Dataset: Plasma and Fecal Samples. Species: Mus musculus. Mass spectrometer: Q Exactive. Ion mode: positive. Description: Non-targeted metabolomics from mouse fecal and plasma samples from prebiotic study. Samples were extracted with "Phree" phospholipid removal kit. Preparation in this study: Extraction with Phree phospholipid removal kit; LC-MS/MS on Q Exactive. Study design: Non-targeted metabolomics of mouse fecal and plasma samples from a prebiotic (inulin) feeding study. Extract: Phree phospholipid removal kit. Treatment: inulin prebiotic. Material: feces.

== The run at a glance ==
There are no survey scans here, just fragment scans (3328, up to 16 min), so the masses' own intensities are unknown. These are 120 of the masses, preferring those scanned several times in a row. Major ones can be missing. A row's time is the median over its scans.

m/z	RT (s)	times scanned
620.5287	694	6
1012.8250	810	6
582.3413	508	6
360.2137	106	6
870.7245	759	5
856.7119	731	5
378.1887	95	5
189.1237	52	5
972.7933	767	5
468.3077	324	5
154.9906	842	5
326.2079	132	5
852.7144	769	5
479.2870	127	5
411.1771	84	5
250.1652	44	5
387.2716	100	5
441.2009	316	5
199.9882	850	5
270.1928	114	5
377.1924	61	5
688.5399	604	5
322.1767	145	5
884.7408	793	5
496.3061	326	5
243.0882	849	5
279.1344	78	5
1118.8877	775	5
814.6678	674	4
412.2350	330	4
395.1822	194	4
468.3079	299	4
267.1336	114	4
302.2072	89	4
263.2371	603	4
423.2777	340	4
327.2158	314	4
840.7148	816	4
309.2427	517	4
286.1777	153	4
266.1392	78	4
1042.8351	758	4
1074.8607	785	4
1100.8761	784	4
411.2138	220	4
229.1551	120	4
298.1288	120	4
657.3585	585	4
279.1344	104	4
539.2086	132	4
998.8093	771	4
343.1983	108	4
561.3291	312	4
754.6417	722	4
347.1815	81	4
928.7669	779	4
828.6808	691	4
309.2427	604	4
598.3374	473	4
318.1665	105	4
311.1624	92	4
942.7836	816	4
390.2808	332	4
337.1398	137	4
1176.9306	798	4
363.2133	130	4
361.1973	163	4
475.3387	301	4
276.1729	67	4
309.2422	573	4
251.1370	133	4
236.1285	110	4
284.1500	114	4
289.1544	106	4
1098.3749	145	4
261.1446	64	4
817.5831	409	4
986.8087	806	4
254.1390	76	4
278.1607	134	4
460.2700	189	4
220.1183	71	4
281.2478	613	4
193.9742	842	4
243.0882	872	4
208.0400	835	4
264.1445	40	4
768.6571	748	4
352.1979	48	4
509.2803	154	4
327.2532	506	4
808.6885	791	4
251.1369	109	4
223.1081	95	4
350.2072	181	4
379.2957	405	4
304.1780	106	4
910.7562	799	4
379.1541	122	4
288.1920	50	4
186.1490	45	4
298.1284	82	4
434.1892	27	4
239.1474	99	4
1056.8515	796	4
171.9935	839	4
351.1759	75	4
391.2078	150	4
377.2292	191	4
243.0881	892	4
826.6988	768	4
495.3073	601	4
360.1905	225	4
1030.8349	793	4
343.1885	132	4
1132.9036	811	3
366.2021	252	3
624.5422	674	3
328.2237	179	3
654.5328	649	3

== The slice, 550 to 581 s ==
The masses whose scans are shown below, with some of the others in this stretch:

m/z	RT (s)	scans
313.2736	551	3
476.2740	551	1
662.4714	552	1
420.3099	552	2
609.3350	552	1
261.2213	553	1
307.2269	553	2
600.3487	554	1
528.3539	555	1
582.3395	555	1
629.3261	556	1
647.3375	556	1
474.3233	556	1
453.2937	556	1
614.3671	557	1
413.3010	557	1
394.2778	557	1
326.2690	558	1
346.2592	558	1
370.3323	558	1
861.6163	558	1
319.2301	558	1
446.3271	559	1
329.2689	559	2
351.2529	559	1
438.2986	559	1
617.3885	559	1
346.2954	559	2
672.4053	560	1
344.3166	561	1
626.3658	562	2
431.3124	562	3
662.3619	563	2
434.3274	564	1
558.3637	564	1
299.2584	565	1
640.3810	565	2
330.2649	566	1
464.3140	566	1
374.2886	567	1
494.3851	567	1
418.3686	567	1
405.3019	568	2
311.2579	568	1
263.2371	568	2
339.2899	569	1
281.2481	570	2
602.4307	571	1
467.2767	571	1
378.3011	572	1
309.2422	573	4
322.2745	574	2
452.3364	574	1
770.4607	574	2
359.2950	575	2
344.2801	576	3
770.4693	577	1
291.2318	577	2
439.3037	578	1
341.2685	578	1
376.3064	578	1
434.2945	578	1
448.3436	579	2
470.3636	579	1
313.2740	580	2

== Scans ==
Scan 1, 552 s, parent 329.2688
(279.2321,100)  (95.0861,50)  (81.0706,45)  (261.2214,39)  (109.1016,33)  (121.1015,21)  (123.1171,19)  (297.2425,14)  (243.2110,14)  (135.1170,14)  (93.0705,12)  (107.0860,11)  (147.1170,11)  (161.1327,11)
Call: C19H37O4+; most likely C19H36O4 as [M+H]+. No structure assigned. Confidence 0.87.
Peak assignments: 81.0706 C6H9+; 93.0705 C7H9+; 95.0861 C7H11+; 107.0860 C8H11+; 109.1016 C8H13+; 121.1015 C9H13+; 123.1171 C9H15+; 135.1170 C10H15+; 147.1170 C11H15+; 161.1327 C12H17+; 243.2110 C18H27+; 261.2214 C18H29O+; 279.2321 C18H31O2+; 297.2425 C18H33O3+ (loss of CH4O)

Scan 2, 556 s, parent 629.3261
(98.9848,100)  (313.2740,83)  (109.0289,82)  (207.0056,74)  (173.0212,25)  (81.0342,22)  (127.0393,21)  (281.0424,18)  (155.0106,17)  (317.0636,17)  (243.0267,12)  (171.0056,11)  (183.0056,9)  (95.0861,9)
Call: Low-mass fragments fit 127.0393 C6H7O3+, 109.0289 C6H5O2+, 95.0861 C7H11+, 81.0342 C5H5O+. Ranked ion formulas (unconfirmed): C28H50N2NaO12+ 0.14. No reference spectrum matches.

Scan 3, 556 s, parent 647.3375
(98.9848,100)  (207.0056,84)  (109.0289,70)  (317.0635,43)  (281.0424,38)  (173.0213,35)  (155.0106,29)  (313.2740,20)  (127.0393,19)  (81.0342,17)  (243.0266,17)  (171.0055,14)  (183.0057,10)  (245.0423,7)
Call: Low-mass fragments fit 127.0393 C6H7O3+, 109.0289 C6H5O2+, 81.0342 C5H5O+. Formula: undetermined. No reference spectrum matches.

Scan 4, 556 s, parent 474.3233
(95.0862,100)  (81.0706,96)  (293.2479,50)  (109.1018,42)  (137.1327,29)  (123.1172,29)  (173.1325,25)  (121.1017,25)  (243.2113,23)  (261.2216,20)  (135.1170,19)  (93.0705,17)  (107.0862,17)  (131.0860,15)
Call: The ion is C28H44NO5+. Confidence 0.98.
Peak assignments: 81.0706 C6H9+; 93.0705 C7H9+; 95.0862 C7H11+; 107.0862 C8H11+; 109.1018 C8H13+; 121.1017 C9H13+; 123.1172 C9H15+; 131.0860 C10H11+; 135.1170 C10H15+; 137.1327 C10H17+; 173.1325 C13H17+; 243.2113 C18H27+; 261.2216 C18H29O+; 293.2479 C19H33O2+

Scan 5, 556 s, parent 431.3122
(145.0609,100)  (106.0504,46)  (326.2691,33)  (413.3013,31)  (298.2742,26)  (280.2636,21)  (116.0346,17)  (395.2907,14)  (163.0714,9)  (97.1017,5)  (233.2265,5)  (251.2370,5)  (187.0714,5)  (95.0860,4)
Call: C22H43N2O6+; most likely C22H42N2O6 as [M+H]+. No structure assigned. Confidence 0.99. Likely class: Carboxylic acids and derivatives.
Peak assignments: 97.1017 C7H13+; 106.0504 C3H8NO3+; 116.0346 C4H6NO3+; 145.0609 C5H9N2O3+; 163.0714 C5H11N2O4+; 187.0714 C7H11N2O4+; 233.2265 C17H29+; 251.2370 C17H31O+; 280.2636 C18H34NO+; 298.2742 C18H36NO2+; 326.2691 C19H36NO3+; 395.2907 C22H39N2O4+ (loss of 2 H2O); 413.3013 C22H41N2O5+ (loss of H2O)

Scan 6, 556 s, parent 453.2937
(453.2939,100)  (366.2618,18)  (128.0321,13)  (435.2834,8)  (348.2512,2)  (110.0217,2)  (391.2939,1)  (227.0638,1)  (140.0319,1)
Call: C22H42N2NaO6+; most likely C22H42N2O6 as [M+Na]+. No structure assigned. Confidence 1.00.
Structure candidates for C22H42N2O6 [M+Na]+, most likely first: N-3-hydroxy-13-methyl-hexadecanoyl glycyl-serine, CC(C)CCCCCCCCCCCC(O)CC(=O)NCC(=O)NC(CO)C(=O)O 0.44; CCCCCCCCCCCCCCC(O)CC(=O)NCC(=O)NC(CO)C(=O)O (in silico) 0.05; something else 0.51
Peak assignments: 110.0217 C3H5NNaO2+; 128.0321 C3H7NNaO3+; 140.0319 C4H7NNaO3+; 227.0638 C7H12N2NaO5+; 348.2512 C19H35NNaO3+; 366.2618 C19H37NNaO4+ (loss of C3H5NO2); 391.2939 C21H40N2NaO3+ (loss of CH2O3); 435.2834 C22H40N2NaO5+ (loss of H2O); 453.2939 precursor

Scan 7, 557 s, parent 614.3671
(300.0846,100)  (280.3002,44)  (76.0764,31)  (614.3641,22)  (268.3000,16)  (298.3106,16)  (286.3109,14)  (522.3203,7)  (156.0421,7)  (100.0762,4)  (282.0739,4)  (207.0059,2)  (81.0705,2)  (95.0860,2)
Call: Ranked ion formulas (unconfirmed): C28H57NO11P+ 0.57; C35H52NO8+ 0.28; C33H53NNaO8+ 0.12. If right, neutral C28H56NO11P, [M+H]+. Assuming C28H57NO11P+: peaks explained: 522.3203 C25H49NO8P+, 300.0846 C9H19NO8P+, 298.3106 C19H40NO+, 286.3109 C18H40NO+, 280.3002 C19H38N+, 268.3000 C18H38N+, 156.0421 C3H11NO4P+, 76.0764 C3H10NO+. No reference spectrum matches.

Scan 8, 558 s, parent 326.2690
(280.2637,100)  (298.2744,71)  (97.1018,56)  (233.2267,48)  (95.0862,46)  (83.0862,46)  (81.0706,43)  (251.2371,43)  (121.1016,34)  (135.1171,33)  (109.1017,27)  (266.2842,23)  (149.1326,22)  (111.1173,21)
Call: The ion is C19H36NO3+. Confidence 1.00.
Peak assignments: 81.0706 C6H9+; 83.0862 C6H11+; 95.0862 C7H11+; 97.1018 C7H13+; 109.1017 C8H13+; 111.1173 C8H15+; 121.1016 C9H13+; 135.1171 C10H15+; 149.1326 C11H17+; 233.2267 C17H29+ (loss of C2H7NO3); 251.2371 C17H31O+ (loss of C2H5NO2); 280.2637 C18H34NO+ (loss of CH2O2); 298.2744 C18H36NO2+ (loss of CO)

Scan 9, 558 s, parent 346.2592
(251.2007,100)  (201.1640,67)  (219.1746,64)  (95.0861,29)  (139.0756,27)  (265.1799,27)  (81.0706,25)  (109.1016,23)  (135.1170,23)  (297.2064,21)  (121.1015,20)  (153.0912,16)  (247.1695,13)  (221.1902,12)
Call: The ion is C18H36NO5+. Confidence 1.00.
Peak assignments: 81.0706 C6H9+; 95.0861 C7H11+; 109.1016 C8H13+; 121.1015 C9H13+; 135.1170 C10H15+; 139.0756 C8H11O2+; 153.0912 C9H13O2+; 201.1640 C15H21+; 219.1746 C15H23O+; 221.1902 C15H25O+; 247.1695 C16H23O2+; 251.2007 C16H27O2+; 265.1799 C16H25O3+; 297.2064 C17H29O4+

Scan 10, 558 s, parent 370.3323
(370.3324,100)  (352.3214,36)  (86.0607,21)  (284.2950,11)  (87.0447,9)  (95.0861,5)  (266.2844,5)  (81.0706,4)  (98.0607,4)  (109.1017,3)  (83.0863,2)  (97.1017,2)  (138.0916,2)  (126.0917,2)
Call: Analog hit: *NCCCC(=O)O with * = one 18:1 alkyl chain | [M+H]+ | delta +15.9949 | +O. So [M+H]+ of C22H43NO3. Treat the relationship as a lead only.
Peak assignments: 83.0863 C6H11+; 86.0607 C4H8NO+; 87.0447 C4H7O2+; 97.1017 C7H13+; 98.0607 C5H8NO+; 284.2950 C18H38NO+ (loss of C4H6O2); 352.3214 C22H42NO2+ (loss of H2O); 370.3324 precursor

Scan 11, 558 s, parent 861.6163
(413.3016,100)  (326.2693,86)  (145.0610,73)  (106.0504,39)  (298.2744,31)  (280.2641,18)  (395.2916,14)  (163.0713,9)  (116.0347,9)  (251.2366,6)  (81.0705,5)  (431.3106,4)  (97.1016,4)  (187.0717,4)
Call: Appears at about the same time as scan 5, and the two masses fit one molecule, C22H42N2O6, as [M+H]+ there and [2M+H]+ here. So this ion is probably C44H85N4O12+.
Peak assignments: 81.0705 C6H9+; 97.1016 C7H13+; 106.0504 C3H8NO3+; 116.0347 C4H6NO3+; 145.0610 C5H9N2O3+; 163.0713 C5H11N2O4+; 251.2366 C17H31O+; 280.2641 C18H34NO+; 298.2744 C18H36NO2+; 326.2693 C19H36NO3+; 395.2916 C22H39N2O4+; 413.3016 C22H41N2O5+; 431.3106 C22H43N2O6+

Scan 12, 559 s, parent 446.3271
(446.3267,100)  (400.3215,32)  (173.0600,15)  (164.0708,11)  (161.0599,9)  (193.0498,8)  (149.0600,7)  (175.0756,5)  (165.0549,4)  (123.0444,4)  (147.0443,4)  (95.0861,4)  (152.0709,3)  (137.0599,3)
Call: The ion is C27H44NO4+. Confidence 0.97.
Peak assignments: 95.0861 C7H11+; 123.0444 C7H7O2+; 137.0599 C8H9O2+; 147.0443 C9H7O2+; 149.0600 C9H9O2+; 152.0709 C8H10NO2+; 161.0599 C10H9O2+; 164.0708 C9H10NO2+; 165.0549 C9H9O3+; 173.0600 C11H9O2+; 175.0756 C11H11O2+; 193.0498 C10H9O4+; 400.3215 C26H42NO2+ (loss of CH2O2); 446.3267 precursor

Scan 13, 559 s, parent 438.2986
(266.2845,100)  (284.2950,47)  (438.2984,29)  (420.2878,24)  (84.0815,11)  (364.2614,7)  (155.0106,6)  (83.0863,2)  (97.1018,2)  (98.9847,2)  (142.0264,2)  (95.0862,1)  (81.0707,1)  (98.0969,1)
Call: [M+H]+ of LPE O-16:1, C21H44NO6P; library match, given at the level the spectrum supports. (ether lysophosphatidylethanolamine).
Peak assignments: 81.0707 C6H9+; 83.0863 C6H11+; 84.0815 C5H10N+; 95.0862 C7H11+; 97.1018 C7H13+; 98.0969 C6H12N+; 98.9847 H4O4P+; 142.0264 C2H9NO4P+; 155.0106 C3H8O5P+; 266.2845 C18H36N+; 284.2950 C18H38NO+; 364.2614 C18H39NO4P+ (loss of C3H6O2); 420.2878 C21H43NO5P+ (loss of H2O); 438.2984 precursor

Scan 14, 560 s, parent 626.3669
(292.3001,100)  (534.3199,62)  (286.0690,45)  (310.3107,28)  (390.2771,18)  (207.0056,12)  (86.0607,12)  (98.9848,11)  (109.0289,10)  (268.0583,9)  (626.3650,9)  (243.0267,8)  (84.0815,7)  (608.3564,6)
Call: Best ion formula, uncertain: C29H57NO11P+. Confidence 0.57.
Peak assignments: 84.0815 C5H10N+; 86.0607 C4H8NO+; 98.9848 H4O4P+; 109.0289 C6H5O2+; 207.0056 C6H8O6P+; 243.0267 C6H12O8P+; 268.0583 C8H15NO7P+; 286.0690 C8H17NO8P+; 292.3001 C20H38N+; 310.3107 C20H40NO+; 390.2771 C20H41NO4P+; 534.3199 C26H49NO8P+ (loss of C3H8O3); 608.3564 C29H55NO10P+ (loss of H2O); 626.3650 precursor

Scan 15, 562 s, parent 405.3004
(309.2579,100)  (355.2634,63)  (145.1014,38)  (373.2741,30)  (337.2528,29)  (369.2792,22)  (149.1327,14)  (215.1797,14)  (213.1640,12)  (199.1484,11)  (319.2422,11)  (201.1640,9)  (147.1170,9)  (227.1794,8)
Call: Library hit: methyl (3alpha)-3-hydroxy-12-oxocholan-24-oate; C25H40O4; [M+H]+; COC(=O)CCC(C)C1CCC2C3CCC4CC(O)CCC4(C)C3CC(=O)C12C. Compound class: Lipids and lipid-like molecules / Steroids and steroid derivatives.
Peak assignments: 145.1014 C11H13+; 147.1170 C11H15+; 149.1327 C11H17+; 199.1484 C15H19+; 201.1640 C15H21+; 213.1640 C16H21+; 215.1797 C16H23+; 227.1794 C17H23+; 309.2579 C23H33+; 319.2422 C24H31+; 337.2528 C24H33O+; 355.2634 C24H35O2+; 369.2792 C25H37O2+ (loss of 2 H2O); 373.2741 C24H37O3+ (loss of CH4O)

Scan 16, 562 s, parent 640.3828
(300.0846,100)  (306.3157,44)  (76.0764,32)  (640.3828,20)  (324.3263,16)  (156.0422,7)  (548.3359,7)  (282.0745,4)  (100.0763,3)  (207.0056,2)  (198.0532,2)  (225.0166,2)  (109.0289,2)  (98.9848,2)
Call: Ranked ion formulas (unconfirmed): C30H59NO11P+ 0.71; C35H55NNaO8+ 0.24. If right, neutral C30H58NO11P, [M+H]+. Assuming C30H59NO11P+: assigned ions: 548.3359 C27H51NO8P+, 324.3263 C21H42NO+, 306.3157 C21H40N+, 300.0846 C9H19NO8P+, 156.0422 C3H11NO4P+, 76.0764 C3H10NO+. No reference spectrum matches.

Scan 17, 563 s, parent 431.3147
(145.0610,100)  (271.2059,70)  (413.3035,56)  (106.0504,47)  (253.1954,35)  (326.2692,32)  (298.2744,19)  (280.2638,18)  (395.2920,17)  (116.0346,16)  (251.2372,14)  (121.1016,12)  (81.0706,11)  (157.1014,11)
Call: Best ion formula, uncertain: C27H43O4+. This scan alone may not settle the call.

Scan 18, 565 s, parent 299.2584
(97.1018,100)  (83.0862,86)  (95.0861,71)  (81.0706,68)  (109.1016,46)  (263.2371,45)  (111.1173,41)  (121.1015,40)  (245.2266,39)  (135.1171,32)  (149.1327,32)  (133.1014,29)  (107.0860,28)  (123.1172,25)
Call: The ion is C18H35O3+. Confidence 1.00.
Peak assignments: 81.0706 C6H9+; 83.0862 C6H11+; 95.0861 C7H11+; 97.1018 C7H13+; 107.0860 C8H11+; 109.1016 C8H13+; 111.1173 C8H15+; 121.1015 C9H13+; 123.1172 C9H15+; 133.1014 C10H13+; 135.1171 C10H15+; 149.1327 C11H17+; 245.2266 C18H29+ (loss of 3 H2O); 263.2371 C18H31O+ (loss of 2 H2O)

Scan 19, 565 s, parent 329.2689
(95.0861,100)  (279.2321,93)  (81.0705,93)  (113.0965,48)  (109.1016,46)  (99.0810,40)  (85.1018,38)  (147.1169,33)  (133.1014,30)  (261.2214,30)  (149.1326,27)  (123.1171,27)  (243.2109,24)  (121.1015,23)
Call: A weak lead: FA 18:1;O2 methyl ester, C19H36O4, [M+H]+. Confidence 0.69.
Peak assignments: 81.0705 C6H9+; 85.1018 C6H13+; 95.0861 C7H11+; 99.0810 C6H11O+; 109.1016 C8H13+; 113.0965 C7H13O+; 121.1015 C9H13+; 123.1171 C9H15+; 133.1014 C10H13+; 147.1169 C11H15+; 149.1326 C11H17+; 243.2109 C18H27+; 261.2214 C18H29O+; 279.2321 C18H31O2+

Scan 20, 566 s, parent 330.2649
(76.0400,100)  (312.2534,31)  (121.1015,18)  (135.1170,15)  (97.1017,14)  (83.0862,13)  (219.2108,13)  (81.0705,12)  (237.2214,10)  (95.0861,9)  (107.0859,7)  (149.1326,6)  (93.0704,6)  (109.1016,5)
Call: Neutral formula C18H35NO4 ([M+H]+); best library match 3-hydroxyhexadecanoyl glycine, SMILES CCCCCCCCCCCCCC(O)CC(=O)NCC(=O)O. Chain, branch and double-bond positions are not determined.
Peak assignments: 76.0400 C2H6NO2+; 81.0705 C6H9+; 83.0862 C6H11+; 93.0704 C7H9+; 95.0861 C7H11+; 97.1017 C7H13+; 107.0859 C8H11+; 109.1016 C8H13+; 121.1015 C9H13+; 135.1170 C10H15+; 149.1326 C11H17+; 219.2108 C16H27+; 237.2214 C16H29O+ (loss of C2H7NO3); 312.2534 C18H34NO3+ (loss of H2O)

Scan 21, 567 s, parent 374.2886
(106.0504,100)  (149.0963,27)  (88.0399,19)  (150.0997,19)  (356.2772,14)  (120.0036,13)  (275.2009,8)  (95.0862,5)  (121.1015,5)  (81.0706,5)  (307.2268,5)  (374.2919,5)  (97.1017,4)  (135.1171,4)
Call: The ion is C20H40NO5+. Confidence 1.00.
Peak assignments: 81.0706 C6H9+; 88.0399 C3H6NO2+; 95.0862 C7H11+; 97.1017 C7H13+; 106.0504 C3H8NO3+; 121.1015 C9H13+; 149.0963 C10H13O+; 275.2009 C18H27O2+; 307.2268 C19H31O3+; 374.2919 precursor

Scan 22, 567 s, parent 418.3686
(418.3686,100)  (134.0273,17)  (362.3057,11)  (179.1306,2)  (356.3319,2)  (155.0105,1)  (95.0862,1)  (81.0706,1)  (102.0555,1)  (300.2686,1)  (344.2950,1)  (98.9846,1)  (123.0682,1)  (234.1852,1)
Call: Best ion formula, uncertain: C27H48NO2+.

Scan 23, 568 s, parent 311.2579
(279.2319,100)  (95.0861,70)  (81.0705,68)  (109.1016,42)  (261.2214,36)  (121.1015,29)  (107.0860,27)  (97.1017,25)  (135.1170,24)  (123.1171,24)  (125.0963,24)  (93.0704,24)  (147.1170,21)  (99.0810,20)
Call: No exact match. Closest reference: FA 18:2;O ([M+H]+ 297.2424), shifted by +14.0157 (+CH2). Formula C19H34O3, [M+H]+. Reads as one more CH2 (methylated form or homolog). The formula is firmer than the structure.
Peak assignments: 81.0705 C6H9+; 93.0704 C7H9+; 95.0861 C7H11+; 97.1017 C7H13+; 99.0810 C6H11O+; 107.0860 C8H11+; 109.1016 C8H13+; 121.1015 C9H13+; 123.1171 C9H15+; 125.0963 C8H13O+; 135.1170 C10H15+; 147.1170 C11H15+; 261.2214 C18H29O+; 279.2319 C18H31O2+ (loss of CH4O)

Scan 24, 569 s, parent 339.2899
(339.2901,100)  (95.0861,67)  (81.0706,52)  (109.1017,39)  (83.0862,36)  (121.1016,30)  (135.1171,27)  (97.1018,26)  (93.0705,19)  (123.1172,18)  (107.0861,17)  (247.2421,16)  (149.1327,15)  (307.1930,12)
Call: The ion is C21H39O3+. Confidence 1.00. Likely class: Glycerolipids.
Peak assignments: 81.0706 C6H9+; 83.0862 C6H11+; 93.0705 C7H9+; 95.0861 C7H11+; 97.1018 C7H13+; 107.0861 C8H11+; 109.1017 C8H13+; 121.1016 C9H13+; 123.1172 C9H15+; 135.1171 C10H15+; 149.1327 C11H17+; 247.2421 C18H31+ (loss of C3H8O3); 339.2901 precursor

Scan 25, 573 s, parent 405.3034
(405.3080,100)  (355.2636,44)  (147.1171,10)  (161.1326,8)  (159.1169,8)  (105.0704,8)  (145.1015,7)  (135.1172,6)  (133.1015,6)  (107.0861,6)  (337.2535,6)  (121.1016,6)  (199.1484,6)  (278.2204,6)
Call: Low-mass fragments fit 161.1326 C12H17+, 159.1169 C12H15+, 147.1171 C11H15+, 145.1015 C11H13+, 135.1172 C10H15+, 133.1015 C10H13+, 121.1016 C9H13+, 107.0861 C8H11+, 105.0704 C8H9+. Formula: undetermined. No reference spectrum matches.

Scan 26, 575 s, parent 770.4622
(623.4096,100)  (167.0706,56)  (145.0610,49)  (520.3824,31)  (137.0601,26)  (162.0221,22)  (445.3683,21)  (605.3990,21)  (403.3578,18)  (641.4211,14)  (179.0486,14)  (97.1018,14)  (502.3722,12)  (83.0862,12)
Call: Precursor loses C5H7NO3 to 641.4211. Low-mass fragments fit 145.0610 C5H9N2O3+, 97.1018 C7H13+, 83.0862 C6H11+. Formula: undetermined. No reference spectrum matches.

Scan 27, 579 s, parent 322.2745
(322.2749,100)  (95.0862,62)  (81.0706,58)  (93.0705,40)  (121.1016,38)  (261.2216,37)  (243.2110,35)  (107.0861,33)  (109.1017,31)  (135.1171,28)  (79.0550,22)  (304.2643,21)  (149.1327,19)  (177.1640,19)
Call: A weak lead: NAE 18:3, C20H35NO2, [M+H]+. Confidence 0.58.
Peak assignments: 79.0550 C6H7+; 81.0706 C6H9+; 93.0705 C7H9+; 95.0862 C7H11+; 107.0861 C8H11+; 109.1017 C8H13+; 121.1016 C9H13+; 135.1171 C10H15+; 149.1327 C11H17+; 177.1640 C13H21+; 243.2110 C18H27+; 261.2216 C18H29O+ (loss of C2H7NO); 304.2643 C20H34NO+ (loss of H2O); 322.2749 precursor

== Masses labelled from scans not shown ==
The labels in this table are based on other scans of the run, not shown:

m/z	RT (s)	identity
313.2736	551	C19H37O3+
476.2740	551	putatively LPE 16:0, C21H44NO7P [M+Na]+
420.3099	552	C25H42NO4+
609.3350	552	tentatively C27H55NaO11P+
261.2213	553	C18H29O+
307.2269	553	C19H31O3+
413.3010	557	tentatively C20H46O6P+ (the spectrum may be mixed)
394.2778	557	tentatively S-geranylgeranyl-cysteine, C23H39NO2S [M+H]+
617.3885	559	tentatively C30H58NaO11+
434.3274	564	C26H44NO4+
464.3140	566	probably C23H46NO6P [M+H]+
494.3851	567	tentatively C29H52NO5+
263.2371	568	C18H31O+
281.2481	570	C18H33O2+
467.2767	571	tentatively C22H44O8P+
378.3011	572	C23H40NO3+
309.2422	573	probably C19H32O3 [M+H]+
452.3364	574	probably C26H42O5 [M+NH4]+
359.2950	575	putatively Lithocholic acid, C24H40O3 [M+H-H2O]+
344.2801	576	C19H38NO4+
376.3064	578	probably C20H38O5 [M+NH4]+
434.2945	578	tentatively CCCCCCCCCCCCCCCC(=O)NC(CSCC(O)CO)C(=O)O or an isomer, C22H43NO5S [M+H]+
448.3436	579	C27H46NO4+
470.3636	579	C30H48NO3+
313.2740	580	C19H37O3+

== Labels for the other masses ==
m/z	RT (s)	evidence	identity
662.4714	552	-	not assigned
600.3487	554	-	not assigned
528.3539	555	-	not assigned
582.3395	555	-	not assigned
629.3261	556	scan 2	not assigned
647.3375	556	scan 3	not assigned
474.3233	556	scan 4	C28H44NO5+
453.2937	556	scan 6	probably C22H42N2O6 [M+Na]+
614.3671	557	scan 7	not assigned
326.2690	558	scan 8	C19H36NO3+
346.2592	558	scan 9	C18H36NO5+
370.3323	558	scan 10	probably C22H43NO3 [M+H]+
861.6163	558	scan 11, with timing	probably [2M+H]+ of the molecule that gives 431.3124 (C22H42N2O6)
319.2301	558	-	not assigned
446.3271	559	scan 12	C27H44NO4+
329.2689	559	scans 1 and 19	tentatively FA 18:1;O2 methyl ester, C19H36O4 [M+H]+
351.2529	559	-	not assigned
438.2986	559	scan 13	putatively LPE O-16:1, C21H44NO6P [M+H]+
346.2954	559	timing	probably [M+NH4]+ of the molecule that gives 329.2689 (tentatively FA 18:1;O2 methyl ester)
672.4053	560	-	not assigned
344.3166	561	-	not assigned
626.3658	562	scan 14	tentatively C29H57NO11P+
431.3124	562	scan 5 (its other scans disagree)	probably C22H42N2O6 [M+H]+
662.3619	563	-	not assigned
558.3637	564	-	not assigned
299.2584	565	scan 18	C18H35O3+
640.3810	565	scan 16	not assigned
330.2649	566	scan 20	putatively 3-hydroxyhexadecanoyl glycine or an isomer, C18H35NO4 [M+H]+
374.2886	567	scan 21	C20H40NO5+
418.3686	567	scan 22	tentatively C27H48NO2+
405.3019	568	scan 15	putatively methyl (3alpha)-3-hydroxy-12-oxocholan-24-oate, C25H40O4 [M+H]+
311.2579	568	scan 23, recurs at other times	probably C19H34O3 [M+H]+ (perhaps background, or a peak's tail)
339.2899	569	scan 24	C21H39O3+
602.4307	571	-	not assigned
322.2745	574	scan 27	tentatively NAE 18:3, C20H35NO2 [M+H]+
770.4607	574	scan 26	not assigned
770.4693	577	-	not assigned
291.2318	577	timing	probably [M+H-H2O]+ of the molecule that gives 309.2422 (C19H32O3)
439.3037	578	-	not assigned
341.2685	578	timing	probably [M+H-H2O]+ of the molecule that gives 376.3064 (C20H38O5)

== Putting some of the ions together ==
- At 559 s, 2 masses probably come from one molecule, tentatively FA 18:1;O2 methyl ester (C19H36O4): 329.2689 [M+H]+ and 346.2954 [M+NH4]+.
- At 562 s, 2 masses probably come from one molecule, C22H42N2O6: 431.3124 [M+H]+ and 861.6163 [2M+H]+.
- At 573 s, 2 masses probably come from one molecule, C19H32O3: 309.2422 [M+H]+ and 291.2318 [M+H-H2O]+.
- At 578 s, 2 masses probably come from one molecule, C20H38O5: 376.3064 [M+NH4]+ and 341.2685 [M+H-H2O]+.